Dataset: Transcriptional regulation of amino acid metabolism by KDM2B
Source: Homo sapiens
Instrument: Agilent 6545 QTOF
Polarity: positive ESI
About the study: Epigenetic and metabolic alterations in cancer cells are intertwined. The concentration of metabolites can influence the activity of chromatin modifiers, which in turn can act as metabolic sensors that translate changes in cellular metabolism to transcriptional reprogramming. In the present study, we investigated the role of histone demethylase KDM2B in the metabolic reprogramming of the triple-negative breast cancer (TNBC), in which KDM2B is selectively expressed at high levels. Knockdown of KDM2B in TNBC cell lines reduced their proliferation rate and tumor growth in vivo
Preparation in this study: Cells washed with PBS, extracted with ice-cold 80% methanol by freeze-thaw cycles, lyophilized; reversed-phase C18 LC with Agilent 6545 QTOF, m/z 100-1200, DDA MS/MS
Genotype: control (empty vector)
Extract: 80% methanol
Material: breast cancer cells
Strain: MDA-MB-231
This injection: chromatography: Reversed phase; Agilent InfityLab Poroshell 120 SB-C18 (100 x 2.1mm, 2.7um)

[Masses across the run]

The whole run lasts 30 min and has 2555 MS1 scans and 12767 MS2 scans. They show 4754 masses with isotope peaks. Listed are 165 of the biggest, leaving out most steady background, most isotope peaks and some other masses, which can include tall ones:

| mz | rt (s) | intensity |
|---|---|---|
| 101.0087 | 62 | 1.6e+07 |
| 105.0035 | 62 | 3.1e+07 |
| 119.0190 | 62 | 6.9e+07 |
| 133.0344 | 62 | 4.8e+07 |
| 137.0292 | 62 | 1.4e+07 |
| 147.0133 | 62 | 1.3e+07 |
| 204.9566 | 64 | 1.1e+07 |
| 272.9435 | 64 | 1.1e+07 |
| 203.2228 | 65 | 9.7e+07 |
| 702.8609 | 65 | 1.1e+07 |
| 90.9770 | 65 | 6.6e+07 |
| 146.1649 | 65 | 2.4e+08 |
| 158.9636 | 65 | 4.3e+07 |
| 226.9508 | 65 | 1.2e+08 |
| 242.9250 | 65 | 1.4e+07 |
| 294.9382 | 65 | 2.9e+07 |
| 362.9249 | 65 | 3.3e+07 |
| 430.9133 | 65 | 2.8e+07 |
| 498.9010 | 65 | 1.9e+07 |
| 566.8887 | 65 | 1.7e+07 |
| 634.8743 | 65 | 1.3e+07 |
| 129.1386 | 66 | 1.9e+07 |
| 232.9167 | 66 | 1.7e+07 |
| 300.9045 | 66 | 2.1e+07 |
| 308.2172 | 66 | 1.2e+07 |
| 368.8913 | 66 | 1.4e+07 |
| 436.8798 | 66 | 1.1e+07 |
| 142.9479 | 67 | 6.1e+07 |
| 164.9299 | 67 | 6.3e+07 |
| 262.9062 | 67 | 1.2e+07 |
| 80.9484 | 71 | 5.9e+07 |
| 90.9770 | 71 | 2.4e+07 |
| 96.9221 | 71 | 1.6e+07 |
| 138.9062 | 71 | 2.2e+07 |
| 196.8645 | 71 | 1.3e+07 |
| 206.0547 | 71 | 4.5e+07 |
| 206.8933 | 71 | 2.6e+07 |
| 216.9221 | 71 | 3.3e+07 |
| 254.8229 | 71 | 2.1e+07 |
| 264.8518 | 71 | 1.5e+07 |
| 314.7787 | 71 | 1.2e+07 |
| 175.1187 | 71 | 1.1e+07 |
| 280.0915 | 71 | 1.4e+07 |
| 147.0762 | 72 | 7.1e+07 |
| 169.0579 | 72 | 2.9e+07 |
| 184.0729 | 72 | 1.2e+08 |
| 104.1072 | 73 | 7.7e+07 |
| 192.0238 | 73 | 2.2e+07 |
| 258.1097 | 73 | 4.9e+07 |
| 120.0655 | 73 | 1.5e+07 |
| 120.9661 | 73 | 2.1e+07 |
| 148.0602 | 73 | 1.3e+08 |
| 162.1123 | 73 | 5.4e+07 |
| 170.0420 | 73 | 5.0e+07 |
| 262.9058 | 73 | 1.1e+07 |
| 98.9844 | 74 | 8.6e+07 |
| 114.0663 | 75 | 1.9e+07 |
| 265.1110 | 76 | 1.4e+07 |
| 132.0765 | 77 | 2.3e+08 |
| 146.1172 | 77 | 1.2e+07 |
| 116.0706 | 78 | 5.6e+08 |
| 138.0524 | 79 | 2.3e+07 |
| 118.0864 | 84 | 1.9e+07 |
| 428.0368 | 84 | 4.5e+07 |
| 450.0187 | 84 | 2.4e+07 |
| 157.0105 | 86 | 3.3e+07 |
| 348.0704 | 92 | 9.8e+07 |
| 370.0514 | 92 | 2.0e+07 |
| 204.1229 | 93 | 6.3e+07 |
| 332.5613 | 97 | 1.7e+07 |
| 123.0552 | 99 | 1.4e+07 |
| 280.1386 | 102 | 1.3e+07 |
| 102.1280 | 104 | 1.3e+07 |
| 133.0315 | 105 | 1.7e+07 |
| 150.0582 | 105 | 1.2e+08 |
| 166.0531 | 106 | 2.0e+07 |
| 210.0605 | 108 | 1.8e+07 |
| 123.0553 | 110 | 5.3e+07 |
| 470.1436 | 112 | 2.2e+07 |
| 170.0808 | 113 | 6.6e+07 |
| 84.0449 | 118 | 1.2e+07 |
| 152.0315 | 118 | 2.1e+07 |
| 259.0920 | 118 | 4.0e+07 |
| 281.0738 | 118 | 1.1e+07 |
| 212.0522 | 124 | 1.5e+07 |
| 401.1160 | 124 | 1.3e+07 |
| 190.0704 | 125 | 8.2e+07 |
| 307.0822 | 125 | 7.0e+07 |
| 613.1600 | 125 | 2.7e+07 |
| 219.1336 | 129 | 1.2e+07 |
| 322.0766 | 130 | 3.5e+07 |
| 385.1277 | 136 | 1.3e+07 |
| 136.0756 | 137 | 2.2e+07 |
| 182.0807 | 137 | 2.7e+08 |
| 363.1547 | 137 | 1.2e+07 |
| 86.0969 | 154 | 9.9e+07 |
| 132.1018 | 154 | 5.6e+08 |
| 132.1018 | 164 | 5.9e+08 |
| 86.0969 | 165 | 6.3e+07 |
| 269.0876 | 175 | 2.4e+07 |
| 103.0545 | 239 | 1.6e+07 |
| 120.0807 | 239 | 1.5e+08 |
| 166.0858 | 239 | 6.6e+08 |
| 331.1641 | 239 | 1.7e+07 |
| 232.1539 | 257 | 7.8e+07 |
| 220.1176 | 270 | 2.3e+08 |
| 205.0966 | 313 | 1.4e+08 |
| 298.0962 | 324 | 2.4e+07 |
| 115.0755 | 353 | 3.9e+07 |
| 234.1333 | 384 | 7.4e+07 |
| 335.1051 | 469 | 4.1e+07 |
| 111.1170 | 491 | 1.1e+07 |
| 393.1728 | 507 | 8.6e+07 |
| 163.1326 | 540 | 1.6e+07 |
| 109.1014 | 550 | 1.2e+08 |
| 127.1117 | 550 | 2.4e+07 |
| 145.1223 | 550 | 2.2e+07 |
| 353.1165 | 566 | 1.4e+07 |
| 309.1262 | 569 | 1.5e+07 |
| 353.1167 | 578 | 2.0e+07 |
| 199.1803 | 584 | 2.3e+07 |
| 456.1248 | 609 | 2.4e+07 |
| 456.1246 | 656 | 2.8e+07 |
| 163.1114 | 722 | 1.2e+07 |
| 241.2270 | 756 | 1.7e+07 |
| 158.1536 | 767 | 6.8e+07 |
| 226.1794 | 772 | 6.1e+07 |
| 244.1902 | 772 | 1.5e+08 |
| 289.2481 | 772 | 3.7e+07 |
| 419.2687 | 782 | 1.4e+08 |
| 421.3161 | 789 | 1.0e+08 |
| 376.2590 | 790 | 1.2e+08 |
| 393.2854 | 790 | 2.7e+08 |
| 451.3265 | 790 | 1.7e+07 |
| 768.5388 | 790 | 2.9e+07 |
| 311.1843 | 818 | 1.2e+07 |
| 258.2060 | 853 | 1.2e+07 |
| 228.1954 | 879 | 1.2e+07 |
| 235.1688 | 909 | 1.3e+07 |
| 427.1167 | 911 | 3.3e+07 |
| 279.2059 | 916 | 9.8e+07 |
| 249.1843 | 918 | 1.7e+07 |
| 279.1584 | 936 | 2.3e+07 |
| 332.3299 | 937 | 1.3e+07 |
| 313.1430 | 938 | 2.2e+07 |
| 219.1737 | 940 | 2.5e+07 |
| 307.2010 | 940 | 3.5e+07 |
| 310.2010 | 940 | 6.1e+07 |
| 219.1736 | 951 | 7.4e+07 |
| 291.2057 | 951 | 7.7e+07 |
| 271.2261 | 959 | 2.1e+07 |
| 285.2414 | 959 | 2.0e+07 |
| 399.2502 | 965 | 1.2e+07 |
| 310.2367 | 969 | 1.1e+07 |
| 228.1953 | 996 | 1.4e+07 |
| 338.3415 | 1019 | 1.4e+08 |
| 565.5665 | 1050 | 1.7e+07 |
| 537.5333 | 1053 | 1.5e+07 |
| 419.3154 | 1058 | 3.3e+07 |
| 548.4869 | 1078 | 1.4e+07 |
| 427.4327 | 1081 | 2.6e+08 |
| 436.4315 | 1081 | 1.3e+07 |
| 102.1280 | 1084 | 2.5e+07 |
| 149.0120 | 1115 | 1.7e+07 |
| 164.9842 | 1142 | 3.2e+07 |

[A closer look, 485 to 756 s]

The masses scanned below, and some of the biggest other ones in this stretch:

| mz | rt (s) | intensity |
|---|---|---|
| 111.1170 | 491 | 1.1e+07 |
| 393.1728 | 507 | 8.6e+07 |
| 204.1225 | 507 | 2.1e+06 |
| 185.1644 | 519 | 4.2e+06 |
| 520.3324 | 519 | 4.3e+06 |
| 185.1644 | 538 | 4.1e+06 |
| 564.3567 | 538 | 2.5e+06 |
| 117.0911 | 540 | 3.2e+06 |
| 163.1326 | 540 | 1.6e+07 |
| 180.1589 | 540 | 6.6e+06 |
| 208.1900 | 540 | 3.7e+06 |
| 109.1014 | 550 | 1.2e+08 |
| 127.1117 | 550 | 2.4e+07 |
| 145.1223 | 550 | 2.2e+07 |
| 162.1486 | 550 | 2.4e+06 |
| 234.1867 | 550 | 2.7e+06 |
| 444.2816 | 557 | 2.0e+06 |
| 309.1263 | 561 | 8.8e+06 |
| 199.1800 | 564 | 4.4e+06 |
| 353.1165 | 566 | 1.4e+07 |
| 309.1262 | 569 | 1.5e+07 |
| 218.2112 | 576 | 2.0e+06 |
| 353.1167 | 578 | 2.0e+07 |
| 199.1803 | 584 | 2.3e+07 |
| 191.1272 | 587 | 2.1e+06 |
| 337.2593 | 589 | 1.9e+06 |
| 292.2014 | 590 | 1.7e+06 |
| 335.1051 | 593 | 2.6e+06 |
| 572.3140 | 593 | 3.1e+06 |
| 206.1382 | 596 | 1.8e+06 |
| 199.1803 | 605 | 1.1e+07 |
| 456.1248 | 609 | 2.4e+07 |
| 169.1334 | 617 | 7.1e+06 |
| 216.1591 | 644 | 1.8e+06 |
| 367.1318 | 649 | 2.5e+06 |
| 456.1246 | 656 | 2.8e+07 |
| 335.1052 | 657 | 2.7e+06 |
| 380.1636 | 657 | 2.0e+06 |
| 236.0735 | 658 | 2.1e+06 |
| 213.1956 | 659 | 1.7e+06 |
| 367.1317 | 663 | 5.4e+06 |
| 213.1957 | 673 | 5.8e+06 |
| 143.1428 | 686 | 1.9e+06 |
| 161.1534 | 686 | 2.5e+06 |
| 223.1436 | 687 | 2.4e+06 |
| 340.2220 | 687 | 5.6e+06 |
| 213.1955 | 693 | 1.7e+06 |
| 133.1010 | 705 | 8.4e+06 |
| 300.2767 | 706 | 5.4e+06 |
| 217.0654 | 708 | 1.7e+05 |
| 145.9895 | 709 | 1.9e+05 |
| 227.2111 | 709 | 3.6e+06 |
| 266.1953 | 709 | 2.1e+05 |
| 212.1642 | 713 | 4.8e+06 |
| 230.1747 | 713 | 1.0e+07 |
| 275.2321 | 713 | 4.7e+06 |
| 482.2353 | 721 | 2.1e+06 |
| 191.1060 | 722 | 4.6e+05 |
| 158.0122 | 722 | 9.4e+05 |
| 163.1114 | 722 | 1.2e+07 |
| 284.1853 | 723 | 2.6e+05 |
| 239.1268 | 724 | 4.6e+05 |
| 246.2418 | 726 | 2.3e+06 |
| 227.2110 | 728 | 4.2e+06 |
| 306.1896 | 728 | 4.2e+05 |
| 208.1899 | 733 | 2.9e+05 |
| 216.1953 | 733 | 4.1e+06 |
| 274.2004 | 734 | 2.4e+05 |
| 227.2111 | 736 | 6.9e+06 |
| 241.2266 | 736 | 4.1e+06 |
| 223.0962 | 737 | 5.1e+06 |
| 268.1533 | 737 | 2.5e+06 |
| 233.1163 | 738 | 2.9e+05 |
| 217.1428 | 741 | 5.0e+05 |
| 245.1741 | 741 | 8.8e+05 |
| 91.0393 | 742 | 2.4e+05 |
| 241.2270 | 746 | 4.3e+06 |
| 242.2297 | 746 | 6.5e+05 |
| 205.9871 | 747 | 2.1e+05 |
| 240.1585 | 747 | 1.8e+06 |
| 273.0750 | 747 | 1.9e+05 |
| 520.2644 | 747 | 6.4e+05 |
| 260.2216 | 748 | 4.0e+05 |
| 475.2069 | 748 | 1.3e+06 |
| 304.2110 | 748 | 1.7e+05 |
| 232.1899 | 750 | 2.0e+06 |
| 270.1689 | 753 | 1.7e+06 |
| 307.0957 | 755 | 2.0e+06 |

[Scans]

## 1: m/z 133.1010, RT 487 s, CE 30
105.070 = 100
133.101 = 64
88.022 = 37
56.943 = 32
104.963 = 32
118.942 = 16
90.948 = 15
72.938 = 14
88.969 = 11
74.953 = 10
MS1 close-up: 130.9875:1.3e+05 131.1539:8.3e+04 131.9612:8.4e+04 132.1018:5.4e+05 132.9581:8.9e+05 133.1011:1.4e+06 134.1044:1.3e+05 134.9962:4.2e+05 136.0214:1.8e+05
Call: Composition C10H13+; not identified further. Some main peaks are unassigned, so the spectrum may be mixed.

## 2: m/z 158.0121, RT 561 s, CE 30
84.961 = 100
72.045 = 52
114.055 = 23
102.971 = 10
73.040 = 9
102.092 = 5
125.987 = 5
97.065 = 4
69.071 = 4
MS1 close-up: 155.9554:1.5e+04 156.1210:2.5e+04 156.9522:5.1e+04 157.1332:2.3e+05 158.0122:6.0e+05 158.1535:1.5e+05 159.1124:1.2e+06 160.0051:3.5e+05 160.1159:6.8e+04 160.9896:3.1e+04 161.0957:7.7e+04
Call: No annotation.

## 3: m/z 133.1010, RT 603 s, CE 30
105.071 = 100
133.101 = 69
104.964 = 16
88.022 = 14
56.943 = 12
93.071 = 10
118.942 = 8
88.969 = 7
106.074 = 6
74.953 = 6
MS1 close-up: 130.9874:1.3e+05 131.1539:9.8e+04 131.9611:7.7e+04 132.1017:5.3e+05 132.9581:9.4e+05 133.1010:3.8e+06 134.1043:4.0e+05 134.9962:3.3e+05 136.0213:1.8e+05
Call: Composition C10H13+; not identified further.
Fragment ions: 93.071: C7H9+ (C3H4 lost) | 105.071: C8H9+ (C2H4 lost) | 133.101: precursor

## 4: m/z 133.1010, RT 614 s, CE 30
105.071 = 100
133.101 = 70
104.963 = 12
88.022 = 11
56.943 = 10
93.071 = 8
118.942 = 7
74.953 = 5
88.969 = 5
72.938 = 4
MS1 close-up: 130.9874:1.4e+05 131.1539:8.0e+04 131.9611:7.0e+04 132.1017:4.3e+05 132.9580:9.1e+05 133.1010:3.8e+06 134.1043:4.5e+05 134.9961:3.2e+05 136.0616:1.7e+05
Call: Composition C10H13+; not identified further.
Fragment ions: 93.071: C7H9+ (C3H4 lost) | 105.071: C8H9+ (C2H4 lost) | 133.101: precursor

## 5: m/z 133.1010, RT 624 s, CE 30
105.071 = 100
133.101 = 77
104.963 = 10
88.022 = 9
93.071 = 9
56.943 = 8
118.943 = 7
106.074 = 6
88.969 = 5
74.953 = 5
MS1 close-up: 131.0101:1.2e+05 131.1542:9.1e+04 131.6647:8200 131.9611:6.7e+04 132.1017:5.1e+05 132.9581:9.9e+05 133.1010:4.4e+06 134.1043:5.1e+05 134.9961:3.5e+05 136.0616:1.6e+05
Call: Composition C10H13+; not identified further.
Fragment ions: 93.071: C7H9+ (C3H4 lost) | 105.071: C8H9+ (C2H4 lost) | 133.101: precursor

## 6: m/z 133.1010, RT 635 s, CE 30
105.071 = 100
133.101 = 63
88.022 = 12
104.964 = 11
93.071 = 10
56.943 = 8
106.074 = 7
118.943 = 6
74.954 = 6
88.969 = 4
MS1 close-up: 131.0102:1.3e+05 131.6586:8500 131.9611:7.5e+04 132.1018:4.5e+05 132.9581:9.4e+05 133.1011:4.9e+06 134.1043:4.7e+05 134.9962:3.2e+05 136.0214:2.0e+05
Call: Composition C10H13+; not identified further.
Fragment ions: 93.071: C7H9+ (C3H4 lost) | 105.071: C8H9+ (C2H4 lost) | 133.101: precursor

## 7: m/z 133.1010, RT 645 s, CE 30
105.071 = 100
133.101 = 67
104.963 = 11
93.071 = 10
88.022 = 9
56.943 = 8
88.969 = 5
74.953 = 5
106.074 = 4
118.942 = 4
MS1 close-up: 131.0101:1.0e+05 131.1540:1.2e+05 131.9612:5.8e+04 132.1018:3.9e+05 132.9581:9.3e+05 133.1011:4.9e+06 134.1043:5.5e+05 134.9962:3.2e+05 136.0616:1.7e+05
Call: Composition C10H13+; not identified further.
Fragment ions: 93.071: C7H9+ (C3H4 lost) | 105.071: C8H9+ (C2H4 lost) | 133.101: precursor

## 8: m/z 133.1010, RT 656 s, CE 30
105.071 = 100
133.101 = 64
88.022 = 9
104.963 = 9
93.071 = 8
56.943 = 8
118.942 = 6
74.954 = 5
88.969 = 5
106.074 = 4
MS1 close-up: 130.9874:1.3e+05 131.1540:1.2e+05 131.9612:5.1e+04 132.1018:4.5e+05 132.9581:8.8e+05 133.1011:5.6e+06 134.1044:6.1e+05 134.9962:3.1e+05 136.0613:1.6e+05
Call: Composition C10H13+; not identified further.
Fragment ions: 93.071: C7H9+ (C3H4 lost) | 105.071: C8H9+ (C2H4 lost) | 133.101: precursor

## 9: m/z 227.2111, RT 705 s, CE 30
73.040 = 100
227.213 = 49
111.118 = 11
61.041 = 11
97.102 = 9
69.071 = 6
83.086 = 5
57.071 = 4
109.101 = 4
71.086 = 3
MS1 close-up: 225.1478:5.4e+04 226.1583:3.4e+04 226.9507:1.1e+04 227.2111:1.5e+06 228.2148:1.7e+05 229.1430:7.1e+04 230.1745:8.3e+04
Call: Composition C13H27N2O+; not identified further.
Fragment ions: 69.071: C5H9+ | 73.040: C2H5N2O+ | 83.086: C6H11+ | 97.102: C7H13+ | 111.118: C8H15+ | 227.213: precursor

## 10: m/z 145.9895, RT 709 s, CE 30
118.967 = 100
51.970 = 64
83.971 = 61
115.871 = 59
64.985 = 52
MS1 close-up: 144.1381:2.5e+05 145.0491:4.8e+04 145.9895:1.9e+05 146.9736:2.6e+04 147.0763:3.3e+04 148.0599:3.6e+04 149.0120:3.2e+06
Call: Reads as inorganic or metal-containing ion.

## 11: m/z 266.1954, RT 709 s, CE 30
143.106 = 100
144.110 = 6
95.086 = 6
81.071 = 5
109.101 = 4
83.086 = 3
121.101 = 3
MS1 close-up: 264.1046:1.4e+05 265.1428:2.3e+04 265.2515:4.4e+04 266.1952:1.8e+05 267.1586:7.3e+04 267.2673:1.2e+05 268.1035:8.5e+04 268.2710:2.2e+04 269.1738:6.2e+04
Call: Ion C12H28NO5+, likely [M+NH4]+ of C12H24O5; structure open. Likely class: Fatty Acyls.
Fragment ions: 81.071: C6H9+ | 95.086: C7H11+ | 143.106: C8H15O2+
Structure candidates for C12H24O5 [M+NH4]+, most likely first: 2-[2-(2-hydroxyethoxy)ethoxy]ethyl hexanoate, CCCCCC(=O)OCCOCCOCCO: 45% | not listed: 55%

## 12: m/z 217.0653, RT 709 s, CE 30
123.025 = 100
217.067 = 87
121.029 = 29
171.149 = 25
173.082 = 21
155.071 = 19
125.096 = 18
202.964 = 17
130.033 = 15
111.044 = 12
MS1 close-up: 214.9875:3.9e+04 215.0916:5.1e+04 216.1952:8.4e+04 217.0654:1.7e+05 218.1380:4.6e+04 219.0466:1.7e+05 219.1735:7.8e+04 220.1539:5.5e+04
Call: By mass alone: 155.071 C8H11O3+, 125.096 C8H13O+, 111.044 C6H7O2+.

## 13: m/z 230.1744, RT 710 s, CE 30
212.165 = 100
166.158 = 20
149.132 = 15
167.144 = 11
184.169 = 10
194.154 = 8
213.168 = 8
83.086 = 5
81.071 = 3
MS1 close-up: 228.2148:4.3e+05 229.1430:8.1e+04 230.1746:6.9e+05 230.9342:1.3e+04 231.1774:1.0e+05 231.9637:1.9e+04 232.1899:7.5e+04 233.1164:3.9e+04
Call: Ion C12H24NO3+, likely [M+H]+ of C12H23NO3; structure open. Likely class: Fatty Acyls.
Fragment ions: 83.086: C6H11+ | 149.132: C11H17+ | 167.144: C11H19O+ (CH5NO2 lost) | 184.169: C11H22NO+ (CH2O2 lost) | 194.154: C12H20NO+ (2 H2O lost) | 212.165: C12H22NO2+ (H2O lost)
Structure candidates for C12H23NO3 [M+H]+, most likely first: 12-amino-12-oxododecanoic acid, NC(=O)CCCCCCCCCCC(=O)O (in silico): 21% | not listed: 79%

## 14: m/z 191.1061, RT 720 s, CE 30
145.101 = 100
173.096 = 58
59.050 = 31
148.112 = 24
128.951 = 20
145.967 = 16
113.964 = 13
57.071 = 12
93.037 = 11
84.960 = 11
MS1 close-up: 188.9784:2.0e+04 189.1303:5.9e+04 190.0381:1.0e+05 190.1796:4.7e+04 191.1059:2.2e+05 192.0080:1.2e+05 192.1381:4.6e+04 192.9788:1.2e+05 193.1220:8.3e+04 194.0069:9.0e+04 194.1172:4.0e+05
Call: Composition C12H15O2+; not identified further.
Fragment ions: 57.071: C4H9+ | 59.050: C3H7O+ | 145.101: C11H13+ (CH2O2 lost) | 173.096: C12H13O+ (H2O lost)
Structure candidates for C12H14O2 [M+H]+, most likely first: Butylphthalide, CCCCC1OC(=O)c2ccccc21: 26% | 4-methyl-3-(2-phenylethyl)oxetan-2-one, CC1OC(=O)C1CCc1ccccc1: 3% | not listed: 71%

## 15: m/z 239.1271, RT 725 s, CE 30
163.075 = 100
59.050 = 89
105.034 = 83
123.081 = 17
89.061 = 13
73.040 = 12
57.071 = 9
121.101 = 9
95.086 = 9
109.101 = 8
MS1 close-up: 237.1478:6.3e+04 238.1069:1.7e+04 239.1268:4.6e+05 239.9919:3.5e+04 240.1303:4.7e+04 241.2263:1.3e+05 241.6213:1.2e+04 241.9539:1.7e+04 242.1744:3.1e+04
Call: Ion C13H19O4+, likely [M+H]+ of C13H18O4; structure open.
Fragment ions: 57.071: C4H9+ | 59.050: C3H7O+ | 89.061: C4H9O2+ | 95.086: C7H11+ | 105.034: C7H5O+ | 109.101: C8H13+ | 121.101: C9H13+ | 123.081: C8H11O+ | 163.075: C10H11O2+ (C3H8O2 lost)
Structure candidates for C13H18O4 [M+H]+, most likely first: 2-[2-(2-methoxyethoxy)ethoxy]-1-phenylethanone, COCCOCCOCC(=O)c1ccccc1: 14% | 1-(2-hydroxypropoxy)propan-2-yl benzoate, CC(O)COCC(C)OC(=O)c1ccccc1: 9% | not listed: 77%

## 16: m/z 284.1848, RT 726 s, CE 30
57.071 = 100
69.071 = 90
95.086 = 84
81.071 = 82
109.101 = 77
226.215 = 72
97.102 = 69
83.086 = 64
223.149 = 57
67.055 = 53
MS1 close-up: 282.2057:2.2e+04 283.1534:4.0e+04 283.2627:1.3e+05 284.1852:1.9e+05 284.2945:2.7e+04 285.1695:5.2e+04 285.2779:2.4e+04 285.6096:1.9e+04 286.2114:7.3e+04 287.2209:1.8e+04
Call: Ion C15H26NO4+, likely [M+NH4]+ of C15H22O4; structure open.
Fragment ions: 57.071: C4H9+ | 67.055: C5H7+ | 69.071: C5H9+ | 81.071: C6H9+ | 83.086: C6H11+ | 95.086: C7H11+ | 97.102: C7H13+ | 109.101: C8H13+

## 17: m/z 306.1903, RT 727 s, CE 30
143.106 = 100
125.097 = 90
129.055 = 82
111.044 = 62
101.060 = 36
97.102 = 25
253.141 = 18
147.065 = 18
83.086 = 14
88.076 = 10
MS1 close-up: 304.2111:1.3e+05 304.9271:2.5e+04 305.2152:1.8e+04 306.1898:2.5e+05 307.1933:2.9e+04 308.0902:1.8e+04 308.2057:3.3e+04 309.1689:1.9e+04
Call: Ion C14H28NO6+, likely [M+NH4]+ of C14H24O6; structure open.
Fragment ions: 83.086: C6H11+ | 97.102: C7H13+ | 101.060: C5H9O2+ | 111.044: C6H7O2+ | 125.097: C8H13O+ | 129.055: C6H9O3+ | 147.065: C6H11O4+
Structure candidates for C14H24O6 [M+NH4]+, most likely first: 2-butyl-2-ethyl-3,3-dihydroxy-1,4-dioxecane-5,10-dione, CCCCC1(CC)OC(=O)CCCCC(=O)OC1(O)O: 8% | Mono(2-ethyl-5-carboxypentyl) adipate, CCC(CCCC(=O)O)COC(=O)CCCCC(=O)O: 7% | 2-hydroxy-2-(5-hydroxyheptyl)-1,3-dioxonane-4,9-dione, CCC(O)CCCCC1(O)OC(=O)CCCCC(=O)O1: 5% | 2-hydroxy-2-(7-hydroxyheptan-3-yl)-1,3-dioxonane-4,9-dione, CCC(CCCCO)C1(O)OC(=O)CCCCC(=O)O1: 5% | O=C(O)CCCCCCCOC(=O)CCCCC(=O)O (in silico): 4% | not listed: 71%

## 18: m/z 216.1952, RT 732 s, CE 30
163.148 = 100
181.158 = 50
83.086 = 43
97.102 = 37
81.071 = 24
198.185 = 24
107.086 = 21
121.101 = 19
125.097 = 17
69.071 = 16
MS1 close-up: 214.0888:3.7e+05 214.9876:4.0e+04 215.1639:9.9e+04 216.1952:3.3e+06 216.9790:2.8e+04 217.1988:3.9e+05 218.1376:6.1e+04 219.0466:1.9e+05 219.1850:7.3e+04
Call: Composition C12H26NO2+; not identified further.
Fragment ions: 69.071: C5H9+ | 81.071: C6H9+ | 83.086: C6H11+ | 97.102: C7H13+ | 107.086: C8H11+ | 121.101: C9H13+ | 163.148: C12H19+ (2 H2O + NH3 lost) | 181.158: C12H21O+ (H2O + NH3 lost)

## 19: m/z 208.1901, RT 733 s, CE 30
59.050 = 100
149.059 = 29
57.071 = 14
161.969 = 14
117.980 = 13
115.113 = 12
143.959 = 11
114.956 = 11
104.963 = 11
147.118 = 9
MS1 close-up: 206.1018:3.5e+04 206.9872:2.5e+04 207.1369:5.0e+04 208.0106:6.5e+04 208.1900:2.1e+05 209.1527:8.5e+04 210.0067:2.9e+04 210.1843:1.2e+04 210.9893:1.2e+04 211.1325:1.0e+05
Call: Ion C10H26NO3+, likely [M+NH4]+ of C10H22O3; structure open. Likely class: Organooxygen compounds.
Fragment ions: 57.071: C4H9+ | 59.050: C3H7O+ | 115.113: C7H15O+
Structure candidates for C10H22O3 [M+NH4]+, most likely first: 1-(1-butoxypropan-2-yloxy)propan-2-ol, CCCCOCC(C)OCC(C)O: 16% | not listed: 84%

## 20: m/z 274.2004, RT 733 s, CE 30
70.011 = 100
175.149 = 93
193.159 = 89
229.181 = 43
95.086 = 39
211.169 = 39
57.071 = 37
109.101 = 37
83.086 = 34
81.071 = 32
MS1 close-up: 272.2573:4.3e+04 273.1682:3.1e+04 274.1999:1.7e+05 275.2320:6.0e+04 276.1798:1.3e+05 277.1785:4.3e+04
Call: Composition C14H28NO4+; not identified further.
Fragment ions: 57.071: C4H9+ | 81.071: C6H9+ | 83.086: C6H11+ | 95.086: C7H11+ | 109.101: C8H13+ | 175.149: C13H19+ | 193.159: C13H21O+ | 229.181: C13H25O3+ (CH3NO lost)

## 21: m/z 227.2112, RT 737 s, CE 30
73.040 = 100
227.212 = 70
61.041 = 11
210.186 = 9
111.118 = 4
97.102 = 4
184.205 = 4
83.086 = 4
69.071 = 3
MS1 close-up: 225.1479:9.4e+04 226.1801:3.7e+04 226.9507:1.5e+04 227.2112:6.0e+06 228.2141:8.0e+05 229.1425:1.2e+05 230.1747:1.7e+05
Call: Ion C13H27N2O+, likely [M+H]+ of C13H26N2O; structure open.
Fragment ions: 73.040: C2H5N2O+ | 97.102: C7H13+ | 111.118: C8H15+ | 210.186: C13H24NO+ (NH3 lost) | 227.212: precursor

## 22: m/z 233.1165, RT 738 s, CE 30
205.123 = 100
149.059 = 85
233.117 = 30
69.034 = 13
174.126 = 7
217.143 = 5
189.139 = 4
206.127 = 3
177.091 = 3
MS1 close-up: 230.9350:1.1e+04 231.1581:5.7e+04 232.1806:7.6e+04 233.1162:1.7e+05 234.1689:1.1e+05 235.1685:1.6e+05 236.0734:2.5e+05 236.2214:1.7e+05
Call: Composition C14H17O3+; not identified further. Likely class: Organooxygen compounds.
Fragment ions: 69.034: C4H5O+ | 149.059: C9H9O2+ (C5H8O lost) | 205.123: C13H17O2+ (CO lost) | 233.117: precursor

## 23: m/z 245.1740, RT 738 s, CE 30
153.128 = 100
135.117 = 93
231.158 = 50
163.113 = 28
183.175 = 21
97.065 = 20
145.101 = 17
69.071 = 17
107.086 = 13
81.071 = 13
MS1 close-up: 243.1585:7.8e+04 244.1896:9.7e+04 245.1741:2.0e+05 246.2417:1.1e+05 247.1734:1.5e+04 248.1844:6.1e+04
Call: Ion C13H25O4+, likely [M+H]+ of C13H24O4; structure open. Likely class: Fatty Acyls.
Fragment ions: 69.071: C5H9+ | 81.071: C6H9+ | 97.065: C6H9O+ | 107.086: C8H11+ | 135.117: C10H15+ | 145.101: C11H13+ | 153.128: C10H17O+ (C3H8O3 lost) | 163.113: C11H15O+ | 183.175: C12H23O+ (CH2O3 lost)
Structure candidates for C13H24O4 [M+H]+, most likely first: Dimethyl undecanedioate, COC(=O)CCCCCCCCCC(=O)OC: 14% | 12-methoxy-12-oxododecanoic acid, COC(=O)CCCCCCCCCCC(=O)O: 4% | not listed: 82%

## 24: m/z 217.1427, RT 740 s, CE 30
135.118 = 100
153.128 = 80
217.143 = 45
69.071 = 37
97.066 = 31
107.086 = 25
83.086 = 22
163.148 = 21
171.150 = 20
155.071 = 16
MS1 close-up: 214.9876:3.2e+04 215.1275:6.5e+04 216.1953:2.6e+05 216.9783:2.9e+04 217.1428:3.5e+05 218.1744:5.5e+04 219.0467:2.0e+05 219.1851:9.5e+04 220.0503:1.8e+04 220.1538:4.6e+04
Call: Tentatively Undecanedioic acid, O=C(O)CCCCCCCCCC(=O)O (C11H20O4, [M+H]+).
Fragment ions: 69.071: C5H9+ | 83.086: C6H11+ | 97.066: C6H9O+ | 107.086: C8H11+ | 135.118: C10H15+ | 153.128: C10H17O+ (CH2O2 + H2O lost) | 155.071: C8H11O3+ | 217.143: precursor
Structure candidates for C11H20O4 [M+H]+, most likely first: Undecanedioic acid, O=C(O)CCCCCCCCCC(=O)O: 64% | not listed: 36%

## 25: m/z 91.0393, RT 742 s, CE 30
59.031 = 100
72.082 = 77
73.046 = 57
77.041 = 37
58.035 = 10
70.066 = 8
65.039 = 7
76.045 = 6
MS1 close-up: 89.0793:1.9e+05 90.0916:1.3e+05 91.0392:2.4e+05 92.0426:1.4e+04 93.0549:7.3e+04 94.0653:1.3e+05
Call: Unassigned.

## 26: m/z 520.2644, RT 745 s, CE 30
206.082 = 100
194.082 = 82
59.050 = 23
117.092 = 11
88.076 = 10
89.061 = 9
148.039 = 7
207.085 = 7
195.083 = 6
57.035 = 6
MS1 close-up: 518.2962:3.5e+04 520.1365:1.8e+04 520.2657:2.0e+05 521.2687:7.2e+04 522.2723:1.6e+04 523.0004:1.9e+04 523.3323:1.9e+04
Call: By mass alone: 148.039 C8H6NO2+, 117.092 C6H13O2+, 89.061 C4H9O2+, 88.076 C4H10NO+. Tentative formulas, best first: C26H38N3O8+ 0.38; C27H42N3O3S2+ 0.17.

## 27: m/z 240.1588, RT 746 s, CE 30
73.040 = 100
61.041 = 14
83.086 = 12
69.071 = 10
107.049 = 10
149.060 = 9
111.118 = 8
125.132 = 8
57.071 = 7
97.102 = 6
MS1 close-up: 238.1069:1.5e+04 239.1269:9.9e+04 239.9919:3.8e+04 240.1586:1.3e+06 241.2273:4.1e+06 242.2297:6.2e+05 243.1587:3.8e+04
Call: Ion C13H22NO3+, likely [M+NH4]+ of C13H18O3; structure open. Some main peaks are unassigned, so the spectrum may be mixed.

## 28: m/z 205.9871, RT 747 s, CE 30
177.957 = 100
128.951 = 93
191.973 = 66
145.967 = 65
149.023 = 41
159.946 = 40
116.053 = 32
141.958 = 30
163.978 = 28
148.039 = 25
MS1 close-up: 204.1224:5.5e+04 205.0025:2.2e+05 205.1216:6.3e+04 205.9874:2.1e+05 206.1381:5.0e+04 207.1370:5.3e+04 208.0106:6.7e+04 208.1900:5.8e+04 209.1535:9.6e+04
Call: Reads as inorganic or metal-containing ion.

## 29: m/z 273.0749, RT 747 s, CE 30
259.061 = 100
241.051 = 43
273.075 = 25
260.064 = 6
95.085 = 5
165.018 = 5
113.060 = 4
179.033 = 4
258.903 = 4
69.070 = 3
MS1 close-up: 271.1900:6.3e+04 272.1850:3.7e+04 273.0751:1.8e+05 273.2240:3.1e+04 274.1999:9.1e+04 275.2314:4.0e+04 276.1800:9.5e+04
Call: Ion C15H13O5+, likely [M+H]+ of C15H12O5; structure open. Likely class: Benzene and substituted derivatives.
Fragment ions: 165.018: C8H5O4+ | 241.051: C14H9O4+ (CH4O lost) | 259.061: C14H11O5+ (CH2 lost) | 273.075: precursor
Structure candidates for C15H12O5 [M+H]+, most likely first: methyl 2-hydroxy-5-(2-hydroxybenzoyl)benzoate, COC(=O)c1cc(C(=O)c2ccccc2O)ccc1O: 18% | not listed: 82%

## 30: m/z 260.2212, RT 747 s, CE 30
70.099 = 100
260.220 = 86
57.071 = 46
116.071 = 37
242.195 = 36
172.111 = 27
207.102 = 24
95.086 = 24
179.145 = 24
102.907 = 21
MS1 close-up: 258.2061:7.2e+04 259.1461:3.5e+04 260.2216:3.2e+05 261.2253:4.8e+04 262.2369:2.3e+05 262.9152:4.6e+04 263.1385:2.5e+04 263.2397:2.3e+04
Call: By mass alone: 116.071 C5H10NO2+, 57.071 C4H9+.

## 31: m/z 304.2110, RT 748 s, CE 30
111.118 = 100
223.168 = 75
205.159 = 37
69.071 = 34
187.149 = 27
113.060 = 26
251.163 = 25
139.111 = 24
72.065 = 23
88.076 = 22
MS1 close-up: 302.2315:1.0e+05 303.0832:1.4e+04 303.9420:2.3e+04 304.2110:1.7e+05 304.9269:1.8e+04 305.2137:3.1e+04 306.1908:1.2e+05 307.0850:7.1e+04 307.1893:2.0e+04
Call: Best ion formula, uncertain: C15H30NO5+. This scan alone may not settle the call.
Fragment ions: 69.071: C5H9+ | 88.076: C4H10NO+ | 111.118: C8H15+ | 113.060: C6H9O2+ | 139.111: C9H15O+ | 187.149: C14H19+ | 205.159: C14H21O+

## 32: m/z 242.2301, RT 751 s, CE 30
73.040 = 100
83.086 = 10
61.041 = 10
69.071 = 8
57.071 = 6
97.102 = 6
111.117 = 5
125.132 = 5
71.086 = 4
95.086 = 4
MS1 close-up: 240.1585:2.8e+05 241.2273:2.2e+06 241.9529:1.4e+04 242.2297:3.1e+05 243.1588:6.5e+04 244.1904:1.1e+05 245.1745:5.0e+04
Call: Ion C14H29N2O+, likely [M+H]+ of C14H28N2O; structure open. What was isolated is the M+1 isotope of that ion.

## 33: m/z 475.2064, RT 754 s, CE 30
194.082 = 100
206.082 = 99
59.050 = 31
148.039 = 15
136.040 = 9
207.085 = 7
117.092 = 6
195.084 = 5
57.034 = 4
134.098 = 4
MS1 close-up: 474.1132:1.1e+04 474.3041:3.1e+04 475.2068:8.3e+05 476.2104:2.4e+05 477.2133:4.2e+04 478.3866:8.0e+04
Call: By mass alone: 148.039 C8H6NO2+, 117.092 C6H13O2+.

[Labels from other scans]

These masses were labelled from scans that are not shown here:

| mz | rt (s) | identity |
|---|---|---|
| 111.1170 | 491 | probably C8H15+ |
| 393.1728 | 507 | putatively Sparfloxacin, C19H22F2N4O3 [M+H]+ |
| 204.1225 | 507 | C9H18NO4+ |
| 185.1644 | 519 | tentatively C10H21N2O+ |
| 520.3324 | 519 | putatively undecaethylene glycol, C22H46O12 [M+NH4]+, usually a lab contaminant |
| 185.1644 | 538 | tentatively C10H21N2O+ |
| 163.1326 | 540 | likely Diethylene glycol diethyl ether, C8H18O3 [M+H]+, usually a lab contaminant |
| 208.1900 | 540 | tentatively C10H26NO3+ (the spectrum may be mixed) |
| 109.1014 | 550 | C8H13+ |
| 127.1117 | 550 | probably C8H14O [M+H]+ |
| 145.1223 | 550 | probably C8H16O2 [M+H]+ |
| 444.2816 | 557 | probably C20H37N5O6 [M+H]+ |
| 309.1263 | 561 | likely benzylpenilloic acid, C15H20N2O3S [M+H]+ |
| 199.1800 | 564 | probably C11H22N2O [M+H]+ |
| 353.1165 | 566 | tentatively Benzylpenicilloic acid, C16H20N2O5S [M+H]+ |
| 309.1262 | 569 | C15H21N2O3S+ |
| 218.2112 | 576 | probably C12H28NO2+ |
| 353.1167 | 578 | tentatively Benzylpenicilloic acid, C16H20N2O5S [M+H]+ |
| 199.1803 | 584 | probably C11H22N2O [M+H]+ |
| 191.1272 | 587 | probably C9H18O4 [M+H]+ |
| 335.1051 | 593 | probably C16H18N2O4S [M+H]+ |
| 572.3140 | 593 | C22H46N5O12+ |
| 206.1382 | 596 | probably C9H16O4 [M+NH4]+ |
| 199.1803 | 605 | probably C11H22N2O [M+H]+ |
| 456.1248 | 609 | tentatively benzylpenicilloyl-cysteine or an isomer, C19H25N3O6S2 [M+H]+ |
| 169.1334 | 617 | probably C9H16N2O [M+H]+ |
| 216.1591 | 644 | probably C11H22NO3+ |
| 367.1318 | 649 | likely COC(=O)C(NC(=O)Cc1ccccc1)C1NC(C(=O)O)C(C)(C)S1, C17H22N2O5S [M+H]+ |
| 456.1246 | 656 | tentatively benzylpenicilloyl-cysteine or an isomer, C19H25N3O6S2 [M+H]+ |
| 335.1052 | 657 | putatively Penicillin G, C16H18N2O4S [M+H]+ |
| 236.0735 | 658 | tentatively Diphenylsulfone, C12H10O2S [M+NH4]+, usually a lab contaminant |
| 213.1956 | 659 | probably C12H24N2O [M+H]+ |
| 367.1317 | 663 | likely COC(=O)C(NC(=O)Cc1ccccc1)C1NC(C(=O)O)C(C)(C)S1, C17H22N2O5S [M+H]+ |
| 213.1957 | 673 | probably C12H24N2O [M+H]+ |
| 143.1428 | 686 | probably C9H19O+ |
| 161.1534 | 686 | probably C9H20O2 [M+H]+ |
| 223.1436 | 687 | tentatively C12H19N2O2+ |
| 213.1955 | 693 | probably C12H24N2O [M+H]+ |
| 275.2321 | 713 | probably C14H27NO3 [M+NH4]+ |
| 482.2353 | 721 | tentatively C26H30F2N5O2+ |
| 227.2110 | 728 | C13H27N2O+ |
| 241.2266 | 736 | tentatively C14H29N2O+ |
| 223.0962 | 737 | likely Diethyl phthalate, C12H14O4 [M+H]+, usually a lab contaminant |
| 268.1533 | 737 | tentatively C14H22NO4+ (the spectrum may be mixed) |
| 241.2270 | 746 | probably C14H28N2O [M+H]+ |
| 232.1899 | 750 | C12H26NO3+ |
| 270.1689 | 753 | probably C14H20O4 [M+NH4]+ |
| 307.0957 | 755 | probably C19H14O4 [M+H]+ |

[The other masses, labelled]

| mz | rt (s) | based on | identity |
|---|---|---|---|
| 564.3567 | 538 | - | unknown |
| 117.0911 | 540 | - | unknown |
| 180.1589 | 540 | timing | probably [M+NH4]+ of the molecule that gives 163.1326 (likely Diethylene glycol diethyl ether), usually a lab contaminant |
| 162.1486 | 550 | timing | probably [M+NH4]+ of the molecule that gives 145.1223 (C8H16O2) |
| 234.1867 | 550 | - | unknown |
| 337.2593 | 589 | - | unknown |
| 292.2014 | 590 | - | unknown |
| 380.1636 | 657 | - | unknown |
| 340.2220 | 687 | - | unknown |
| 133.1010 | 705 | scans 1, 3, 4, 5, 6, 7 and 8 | probably C10H13+ (the spectrum may be mixed) |
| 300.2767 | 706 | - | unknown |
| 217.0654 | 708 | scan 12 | unknown |
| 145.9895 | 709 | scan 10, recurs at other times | probably an inorganic or metal-containing ion (perhaps background, or a peak's tail) |
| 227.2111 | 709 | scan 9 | C13H27N2O+ |
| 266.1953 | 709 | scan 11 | probably C12H24O5 [M+NH4]+ |
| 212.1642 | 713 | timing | probably [M+H-H2O]+ of the molecule that gives 230.1747 (C12H23NO3) |
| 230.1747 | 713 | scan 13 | probably C12H23NO3 [M+H]+ |
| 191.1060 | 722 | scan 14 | C12H15O2+ |
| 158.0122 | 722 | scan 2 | unknown |
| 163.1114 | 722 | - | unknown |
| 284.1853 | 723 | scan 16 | probably C15H22O4 [M+NH4]+ |
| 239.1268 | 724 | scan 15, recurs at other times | probably C13H18O4 [M+H]+ (perhaps background, or a peak's tail) |
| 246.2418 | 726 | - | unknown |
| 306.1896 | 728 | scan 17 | probably C14H24O6 [M+NH4]+ |
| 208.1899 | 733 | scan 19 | probably C10H22O3 [M+NH4]+ |
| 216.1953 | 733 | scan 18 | C12H26NO2+ |
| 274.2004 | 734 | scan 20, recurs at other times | C14H28NO4+ (perhaps background, or a peak's tail) |
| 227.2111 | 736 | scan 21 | probably C13H26N2O [M+H]+ |
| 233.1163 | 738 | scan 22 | C14H17O3+ |
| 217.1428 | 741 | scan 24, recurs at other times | tentatively Undecanedioic acid, C11H20O4 [M+H]+ (perhaps background, or a peak's tail) |
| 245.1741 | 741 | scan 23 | probably C13H24O4 [M+H]+ |
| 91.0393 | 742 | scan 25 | unknown |
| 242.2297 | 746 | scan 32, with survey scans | probably an isotope peak of 241.2270 |
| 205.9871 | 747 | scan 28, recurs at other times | probably an inorganic or metal-containing ion (perhaps background, or a peak's tail) |
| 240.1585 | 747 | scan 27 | probably C13H18O3 [M+NH4]+ (the spectrum may be mixed) |
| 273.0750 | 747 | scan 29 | probably C15H12O5 [M+H]+ |
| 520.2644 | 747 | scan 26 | unknown |
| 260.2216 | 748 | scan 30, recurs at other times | unknown (perhaps background, or a peak's tail) |
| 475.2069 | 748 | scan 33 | unknown |
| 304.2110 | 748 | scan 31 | tentatively C15H30NO5+ |

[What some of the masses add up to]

- At 540 s, 2 masses probably come from one molecule, likely Diethylene glycol diethyl ether (C8H18O3), usually a lab contaminant: 163.1326 [M+H]+ and 180.1589 [M+NH4]+.
- At 550 s, 2 masses probably come from one molecule, C8H16O2: 145.1223 [M+H]+ and 162.1486 [M+NH4]+.
- At 713 s, 2 masses probably come from one molecule, C12H23NO3: 230.1747 [M+H]+ and 212.1642 [M+H-H2O]+.